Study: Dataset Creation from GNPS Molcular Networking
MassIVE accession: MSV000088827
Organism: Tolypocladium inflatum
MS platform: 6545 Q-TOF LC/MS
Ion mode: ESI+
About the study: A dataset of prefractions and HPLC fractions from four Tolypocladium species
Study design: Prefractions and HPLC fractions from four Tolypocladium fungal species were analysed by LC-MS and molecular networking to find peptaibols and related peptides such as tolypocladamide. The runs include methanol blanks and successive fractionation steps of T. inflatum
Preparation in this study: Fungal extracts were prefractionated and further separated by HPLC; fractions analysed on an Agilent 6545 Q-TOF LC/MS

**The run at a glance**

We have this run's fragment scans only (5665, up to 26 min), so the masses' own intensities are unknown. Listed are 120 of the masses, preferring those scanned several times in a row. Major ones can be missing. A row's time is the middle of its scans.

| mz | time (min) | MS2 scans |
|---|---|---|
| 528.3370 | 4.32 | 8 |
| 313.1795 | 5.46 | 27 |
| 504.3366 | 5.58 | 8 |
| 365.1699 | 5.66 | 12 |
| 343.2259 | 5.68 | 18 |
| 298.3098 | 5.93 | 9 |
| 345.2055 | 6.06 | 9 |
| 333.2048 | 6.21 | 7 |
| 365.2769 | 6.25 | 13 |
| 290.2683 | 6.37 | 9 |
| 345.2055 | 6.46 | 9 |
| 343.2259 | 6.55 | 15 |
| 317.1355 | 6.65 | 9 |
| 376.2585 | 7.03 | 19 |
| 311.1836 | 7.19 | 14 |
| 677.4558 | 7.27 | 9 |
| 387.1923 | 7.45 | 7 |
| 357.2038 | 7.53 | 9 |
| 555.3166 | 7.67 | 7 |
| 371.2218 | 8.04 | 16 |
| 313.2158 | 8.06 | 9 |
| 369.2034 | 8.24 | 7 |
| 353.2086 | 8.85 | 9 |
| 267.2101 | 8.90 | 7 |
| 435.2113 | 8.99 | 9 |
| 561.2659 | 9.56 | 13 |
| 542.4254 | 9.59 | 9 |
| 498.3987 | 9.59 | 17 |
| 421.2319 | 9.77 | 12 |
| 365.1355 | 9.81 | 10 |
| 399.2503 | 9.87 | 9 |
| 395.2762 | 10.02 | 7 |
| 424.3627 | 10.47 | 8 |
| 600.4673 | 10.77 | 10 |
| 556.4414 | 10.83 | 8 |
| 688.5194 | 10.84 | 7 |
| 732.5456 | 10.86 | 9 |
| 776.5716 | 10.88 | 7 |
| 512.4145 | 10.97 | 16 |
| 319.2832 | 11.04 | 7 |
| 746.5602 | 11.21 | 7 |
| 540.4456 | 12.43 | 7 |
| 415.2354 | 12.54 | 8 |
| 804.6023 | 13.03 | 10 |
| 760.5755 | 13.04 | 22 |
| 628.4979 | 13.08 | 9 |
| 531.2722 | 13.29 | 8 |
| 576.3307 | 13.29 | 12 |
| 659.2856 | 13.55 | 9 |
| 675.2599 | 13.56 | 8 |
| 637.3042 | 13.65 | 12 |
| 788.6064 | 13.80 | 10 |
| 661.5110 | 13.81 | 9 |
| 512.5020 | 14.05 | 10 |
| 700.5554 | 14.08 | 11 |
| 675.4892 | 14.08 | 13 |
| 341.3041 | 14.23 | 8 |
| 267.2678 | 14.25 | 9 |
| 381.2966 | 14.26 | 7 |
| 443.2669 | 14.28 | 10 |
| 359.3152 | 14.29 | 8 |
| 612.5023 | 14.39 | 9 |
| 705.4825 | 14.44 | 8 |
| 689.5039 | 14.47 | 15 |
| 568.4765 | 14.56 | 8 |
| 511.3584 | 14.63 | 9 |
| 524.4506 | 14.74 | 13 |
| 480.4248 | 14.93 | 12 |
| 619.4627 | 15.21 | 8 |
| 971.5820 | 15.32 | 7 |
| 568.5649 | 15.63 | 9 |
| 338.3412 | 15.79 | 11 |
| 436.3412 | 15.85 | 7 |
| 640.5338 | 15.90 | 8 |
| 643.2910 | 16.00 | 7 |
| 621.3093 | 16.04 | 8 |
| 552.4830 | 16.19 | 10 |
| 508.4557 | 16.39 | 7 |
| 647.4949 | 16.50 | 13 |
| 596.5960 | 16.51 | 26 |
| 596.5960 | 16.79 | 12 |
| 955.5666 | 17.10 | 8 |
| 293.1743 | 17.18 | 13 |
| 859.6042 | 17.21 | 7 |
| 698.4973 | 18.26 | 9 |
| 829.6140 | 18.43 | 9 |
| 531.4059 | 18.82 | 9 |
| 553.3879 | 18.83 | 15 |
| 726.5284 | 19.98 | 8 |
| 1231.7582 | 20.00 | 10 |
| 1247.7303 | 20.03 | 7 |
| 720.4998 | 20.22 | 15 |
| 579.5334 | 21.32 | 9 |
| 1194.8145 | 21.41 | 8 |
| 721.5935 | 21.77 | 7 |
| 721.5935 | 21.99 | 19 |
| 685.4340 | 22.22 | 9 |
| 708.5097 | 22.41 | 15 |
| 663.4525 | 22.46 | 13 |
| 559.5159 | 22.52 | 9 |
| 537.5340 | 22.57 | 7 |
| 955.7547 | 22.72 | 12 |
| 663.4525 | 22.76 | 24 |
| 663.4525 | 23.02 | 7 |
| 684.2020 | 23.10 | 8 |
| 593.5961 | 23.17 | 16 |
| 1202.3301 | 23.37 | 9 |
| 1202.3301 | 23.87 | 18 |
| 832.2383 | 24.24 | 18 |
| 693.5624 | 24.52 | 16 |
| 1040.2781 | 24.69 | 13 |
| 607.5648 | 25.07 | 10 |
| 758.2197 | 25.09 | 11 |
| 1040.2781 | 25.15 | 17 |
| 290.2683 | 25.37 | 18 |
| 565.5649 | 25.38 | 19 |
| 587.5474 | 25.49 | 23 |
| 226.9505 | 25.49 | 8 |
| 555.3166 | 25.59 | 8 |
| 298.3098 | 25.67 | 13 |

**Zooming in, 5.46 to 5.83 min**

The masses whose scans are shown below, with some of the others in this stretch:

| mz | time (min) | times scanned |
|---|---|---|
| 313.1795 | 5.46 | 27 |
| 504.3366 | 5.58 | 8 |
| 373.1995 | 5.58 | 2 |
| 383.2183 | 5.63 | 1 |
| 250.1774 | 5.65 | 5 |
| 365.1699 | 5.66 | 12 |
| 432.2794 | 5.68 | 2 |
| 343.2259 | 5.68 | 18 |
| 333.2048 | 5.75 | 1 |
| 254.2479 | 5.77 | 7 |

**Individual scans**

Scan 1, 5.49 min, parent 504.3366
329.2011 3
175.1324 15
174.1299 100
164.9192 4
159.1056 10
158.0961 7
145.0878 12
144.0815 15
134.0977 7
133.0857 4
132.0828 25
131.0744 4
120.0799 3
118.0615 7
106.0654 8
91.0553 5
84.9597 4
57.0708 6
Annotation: Low-mass fragments fit 158.0961 C11H12N+, 144.0815 C10H10N+, 106.0654 C7H8N+.

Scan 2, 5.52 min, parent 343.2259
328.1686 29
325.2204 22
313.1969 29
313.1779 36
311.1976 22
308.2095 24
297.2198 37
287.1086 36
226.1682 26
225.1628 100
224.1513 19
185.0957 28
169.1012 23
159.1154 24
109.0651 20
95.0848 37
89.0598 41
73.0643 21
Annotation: Ion formula C22H31O3+; adduct and structure open. Estimated probability 0.99.
Peak assignments:
73.0643 C4H9O+
95.0848 C7H11+
109.0651 C7H9O+
169.1012 C13H13+
185.0957 C13H13O+
225.1628 C17H21+
297.2198 C21H29O+ (loss of CH2O2)
313.1779 C20H25O3+ (loss of C2H6)

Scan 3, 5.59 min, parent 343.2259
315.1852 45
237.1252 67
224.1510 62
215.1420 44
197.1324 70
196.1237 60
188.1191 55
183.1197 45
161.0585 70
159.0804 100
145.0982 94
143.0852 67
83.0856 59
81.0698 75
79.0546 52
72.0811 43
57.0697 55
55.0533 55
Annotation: Ion formula C22H31O3+; adduct and structure open. Estimated probability 0.95.
Peak assignments:
55.0533 C4H7+
57.0697 C4H9+
79.0546 C6H7+
81.0698 C6H9+
83.0856 C6H11+
143.0852 C11H11+
159.0804 C11H11O+
161.0585 C10H9O2+
188.1191 C13H16O+•
196.1237 C15H16+•
197.1324 C15H17+
215.1420 C15H19O+

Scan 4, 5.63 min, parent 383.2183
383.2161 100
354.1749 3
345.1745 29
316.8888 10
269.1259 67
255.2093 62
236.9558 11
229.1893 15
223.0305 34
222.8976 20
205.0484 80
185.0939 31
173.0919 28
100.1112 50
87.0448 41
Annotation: Low-mass fragments fit 100.1112 C6H14N+, 87.0448 C4H7O2+.

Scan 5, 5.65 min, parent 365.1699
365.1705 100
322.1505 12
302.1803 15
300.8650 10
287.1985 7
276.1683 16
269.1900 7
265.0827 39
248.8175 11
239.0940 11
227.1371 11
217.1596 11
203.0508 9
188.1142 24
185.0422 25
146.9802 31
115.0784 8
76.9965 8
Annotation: Tentative composition C14H31NaO7P+. A better scan would help confirm this.

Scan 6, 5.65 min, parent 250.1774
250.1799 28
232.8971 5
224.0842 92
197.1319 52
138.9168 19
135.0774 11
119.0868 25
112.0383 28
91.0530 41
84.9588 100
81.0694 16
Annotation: Low-mass fragments fit 112.0383 C5H6NO2+, 81.0694 C6H9+.

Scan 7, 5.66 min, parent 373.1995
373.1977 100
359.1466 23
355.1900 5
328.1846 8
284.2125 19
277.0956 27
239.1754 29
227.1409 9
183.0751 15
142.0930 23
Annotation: Tentative composition C20H30NaO5+. A better scan would help confirm this.

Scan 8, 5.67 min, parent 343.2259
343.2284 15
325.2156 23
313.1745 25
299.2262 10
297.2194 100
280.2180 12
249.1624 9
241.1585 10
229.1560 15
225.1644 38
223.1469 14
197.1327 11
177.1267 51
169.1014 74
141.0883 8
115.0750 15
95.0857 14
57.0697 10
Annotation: Ion formula C22H31O3+; adduct and structure open. Estimated probability 0.99.
Peak assignments:
57.0697 C4H9+
95.0857 C7H11+
115.0750 C6H11O2+
169.1014 C13H13+
177.1267 C12H17O+
197.1327 C15H17+
223.1469 C17H19+
225.1644 C17H21+
241.1585 C17H21O+
249.1624 C19H21+
280.2180 C21H28+•
297.2194 C21H29O+ (loss of CH2O2)
325.2156 C22H29O2+ (loss of H2O)
343.2284 C22H31O3+ precursor

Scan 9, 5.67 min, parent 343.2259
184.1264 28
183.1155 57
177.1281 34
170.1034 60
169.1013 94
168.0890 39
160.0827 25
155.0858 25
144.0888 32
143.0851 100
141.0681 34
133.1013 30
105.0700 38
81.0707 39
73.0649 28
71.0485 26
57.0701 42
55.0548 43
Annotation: Ion formula C22H31O3+; adduct and structure open. Estimated probability 0.97.
Chance of each structure for C22H30O3 [M+H]+:
megestrol, CC(=O)C1(O)CCC2C3C=C(C)C4=CC(=O)CCC4(C)C3CCC21C, p=6%
CC(=O)OC1CCC2C3CC(CO)c4cc(C)ccc4C3CCC12C, p=4%
something else, p=90%
Peak assignments:
55.0548 C4H7+
57.0701 C4H9+
71.0485 C4H7O+
73.0649 C4H9O+
81.0707 C6H9+
105.0700 C8H9+
133.1013 C10H13+
143.0851 C11H11+
155.0858 C12H11+
169.1013 C13H13+
177.1281 C12H17O+
183.1155 C14H15+

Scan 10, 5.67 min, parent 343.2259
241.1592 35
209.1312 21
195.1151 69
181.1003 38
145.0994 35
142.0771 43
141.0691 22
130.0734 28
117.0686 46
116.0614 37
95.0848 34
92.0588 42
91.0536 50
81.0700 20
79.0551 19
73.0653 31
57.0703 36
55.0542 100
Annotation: Ion formula C22H31O3+; adduct and structure open. Estimated probability 0.99.
Chance of each structure for C22H32O4 [M+H-H2O]+:
Iloprost, CC#CCC(C)C(O)C=CC1C(O)CC2CC(=CCCCC(=O)O)CC21, p=24%
something else, p=76%
Peak assignments:
55.0542 C4H7+
57.0703 C4H9+
73.0653 C4H9O+
79.0551 C6H7+
81.0700 C6H9+
91.0536 C7H7+
95.0848 C7H11+
116.0614 C9H8+•
141.0691 C11H9+
142.0771 C11H10+•
181.1003 C14H13+
209.1312 C16H17+
241.1592 C17H21O+

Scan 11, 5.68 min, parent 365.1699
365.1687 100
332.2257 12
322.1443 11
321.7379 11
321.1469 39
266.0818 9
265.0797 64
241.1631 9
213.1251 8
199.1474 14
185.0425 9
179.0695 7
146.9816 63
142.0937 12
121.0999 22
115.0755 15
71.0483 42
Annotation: Likely bis(2-butoxyethyl) 2-hydroxyethyl phosphate, CCCCOCCOP(=O)(OCCO)OCCOCCCC (C14H31O7P, [M+Na]+). Estimated probability 0.74.
Chance of each structure for C14H31O7P [M+Na]+:
bis(2-butoxyethyl) 2-hydroxyethyl phosphate, CCCCOCCOP(=O)(OCCO)OCCOCCCC, p=74%
something else, p=26%
Peak assignments:
71.0483 C4H7O+
115.0755 C6H11O2+
146.9816 C2H5NaO4P+
179.0695 C10H11O3+
265.0797 C8H19NaO6P+
365.1687 C14H31NaO7P+ precursor

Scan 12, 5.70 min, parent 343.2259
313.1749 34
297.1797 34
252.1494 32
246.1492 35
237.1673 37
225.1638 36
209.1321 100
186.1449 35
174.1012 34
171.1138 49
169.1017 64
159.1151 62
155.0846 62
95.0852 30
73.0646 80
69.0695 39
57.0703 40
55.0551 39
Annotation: Ion formula C22H31O3+; adduct and structure open. Estimated probability 0.98.
Peak assignments:
55.0551 C4H7+
57.0703 C4H9+
69.0695 C5H9+
73.0646 C4H9O+
95.0852 C7H11+
155.0846 C12H11+
169.1017 C13H13+
209.1321 C16H17+
225.1638 C17H21+
252.1494 C18H20O+•

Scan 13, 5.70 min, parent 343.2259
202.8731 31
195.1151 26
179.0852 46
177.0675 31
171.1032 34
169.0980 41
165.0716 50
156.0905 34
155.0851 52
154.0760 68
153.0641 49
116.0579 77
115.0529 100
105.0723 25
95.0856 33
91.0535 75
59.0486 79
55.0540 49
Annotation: Ion formula C22H31O3+; adduct and structure open. A better scan would help confirm this. Much of the strong signal is not assigned to this ion.

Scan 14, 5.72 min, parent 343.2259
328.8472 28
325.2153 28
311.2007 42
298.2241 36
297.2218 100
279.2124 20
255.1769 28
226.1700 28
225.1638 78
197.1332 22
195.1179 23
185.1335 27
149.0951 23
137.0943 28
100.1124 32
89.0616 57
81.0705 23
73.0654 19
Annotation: Ion formula C22H31O3+; adduct and structure open.

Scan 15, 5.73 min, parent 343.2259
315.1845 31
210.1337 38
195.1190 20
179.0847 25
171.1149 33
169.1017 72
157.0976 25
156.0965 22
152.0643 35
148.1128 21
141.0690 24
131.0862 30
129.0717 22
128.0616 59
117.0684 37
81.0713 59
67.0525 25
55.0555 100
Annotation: Ion formula C22H31O3+; adduct and structure open.

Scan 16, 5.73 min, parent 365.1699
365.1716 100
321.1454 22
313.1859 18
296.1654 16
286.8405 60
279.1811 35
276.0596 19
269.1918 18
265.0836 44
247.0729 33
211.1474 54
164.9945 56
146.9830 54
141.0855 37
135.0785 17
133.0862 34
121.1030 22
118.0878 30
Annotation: Tentative composition C14H31NaO7P+.

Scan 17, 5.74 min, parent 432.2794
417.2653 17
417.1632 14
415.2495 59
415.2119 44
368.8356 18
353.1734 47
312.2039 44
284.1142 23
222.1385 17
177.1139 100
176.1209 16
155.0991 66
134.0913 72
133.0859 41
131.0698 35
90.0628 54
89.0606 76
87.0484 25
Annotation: Tentative composition C18H42NO10+. The call may need more than this one scan.

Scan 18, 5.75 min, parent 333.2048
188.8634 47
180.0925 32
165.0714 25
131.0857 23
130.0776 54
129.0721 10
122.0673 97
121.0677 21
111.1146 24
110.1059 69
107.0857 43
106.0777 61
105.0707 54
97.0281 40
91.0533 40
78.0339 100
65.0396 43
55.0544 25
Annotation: Tentative composition C20H29O4+. A better scan would help confirm this.

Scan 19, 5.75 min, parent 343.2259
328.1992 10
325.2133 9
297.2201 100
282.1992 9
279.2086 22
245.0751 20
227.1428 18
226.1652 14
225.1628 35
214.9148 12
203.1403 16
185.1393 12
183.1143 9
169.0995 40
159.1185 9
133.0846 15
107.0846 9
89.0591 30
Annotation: Ion C22H31O3+, likely [M+H]+ of C22H30O3; structure open. Estimated probability 0.73.
Peak assignments:
107.0846 C8H11+
225.1628 C17H21+
227.1428 C16H19O+
279.2086 C21H27+ (loss of CH2O2 + H2O)
297.2201 C21H29O+ (loss of CH2O2)

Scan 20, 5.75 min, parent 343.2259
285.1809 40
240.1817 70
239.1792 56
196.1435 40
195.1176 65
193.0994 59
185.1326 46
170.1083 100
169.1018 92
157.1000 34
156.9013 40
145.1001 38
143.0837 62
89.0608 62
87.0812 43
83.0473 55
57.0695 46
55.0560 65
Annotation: Ion formula C22H31O3+; adduct and structure open.

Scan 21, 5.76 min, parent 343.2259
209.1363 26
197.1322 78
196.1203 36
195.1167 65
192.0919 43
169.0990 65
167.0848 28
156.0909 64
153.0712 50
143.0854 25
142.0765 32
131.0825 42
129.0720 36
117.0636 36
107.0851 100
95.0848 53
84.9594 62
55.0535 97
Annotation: Ion formula C22H31O3+; adduct and structure open.

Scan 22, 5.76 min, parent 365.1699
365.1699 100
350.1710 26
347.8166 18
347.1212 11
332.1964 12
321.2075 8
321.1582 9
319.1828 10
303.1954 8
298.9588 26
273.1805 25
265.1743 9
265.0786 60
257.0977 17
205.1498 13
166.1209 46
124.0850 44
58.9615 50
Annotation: Tentative composition C14H31NaO7P+. A better scan would help confirm this.

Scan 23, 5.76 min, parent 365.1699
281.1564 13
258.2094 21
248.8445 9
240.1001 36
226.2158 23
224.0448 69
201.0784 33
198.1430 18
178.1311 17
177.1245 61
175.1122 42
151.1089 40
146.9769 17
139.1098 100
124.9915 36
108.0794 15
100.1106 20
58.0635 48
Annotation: Tentative composition C14H31NaO7P+. A better scan would help confirm this.

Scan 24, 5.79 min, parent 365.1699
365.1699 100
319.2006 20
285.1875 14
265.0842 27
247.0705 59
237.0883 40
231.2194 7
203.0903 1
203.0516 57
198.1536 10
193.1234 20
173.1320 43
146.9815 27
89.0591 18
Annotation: [M+Na]+ of C14H31O7P; best candidate, uncertain: bis(2-butoxyethyl) 2-hydroxyethyl phosphate, CCCCOCCOP(=O)(OCCO)OCCOCCCC. A better scan would help confirm this. Estimated probability 0.69.
Chance of each structure for C14H31O7P [M+Na]+:
bis(2-butoxyethyl) 2-hydroxyethyl phosphate, CCCCOCCOP(=O)(OCCO)OCCOCCCC, p=69%
something else, p=31%
Peak assignments:
89.0591 C4H9O2+
146.9815 C2H5NaO4P+
173.1320 C13H17+
237.0883 C9H18O5P+
247.0705 C8H17NaO5P+
365.1699 C14H31NaO7P+ precursor

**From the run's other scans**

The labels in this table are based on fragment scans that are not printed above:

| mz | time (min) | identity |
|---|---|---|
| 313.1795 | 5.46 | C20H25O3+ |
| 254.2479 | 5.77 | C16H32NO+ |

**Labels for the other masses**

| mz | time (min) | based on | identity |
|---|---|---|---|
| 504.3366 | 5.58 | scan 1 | unassigned |
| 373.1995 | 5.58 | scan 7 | tentatively C20H30NaO5+ |
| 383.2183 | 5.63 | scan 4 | unassigned |
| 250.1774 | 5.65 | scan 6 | unassigned |
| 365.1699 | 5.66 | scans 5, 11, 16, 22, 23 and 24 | likely bis(2-butoxyethyl) 2-hydroxyethyl phosphate, C14H31O7P [M+Na]+, usually a lab contaminant |
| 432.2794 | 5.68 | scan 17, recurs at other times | tentatively C18H42NO10+ (perhaps background, or a peak's tail) |
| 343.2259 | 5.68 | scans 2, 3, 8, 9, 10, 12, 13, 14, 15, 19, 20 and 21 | probably C22H30O3 [M+H]+ |
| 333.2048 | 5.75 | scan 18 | tentatively C20H29O4+ |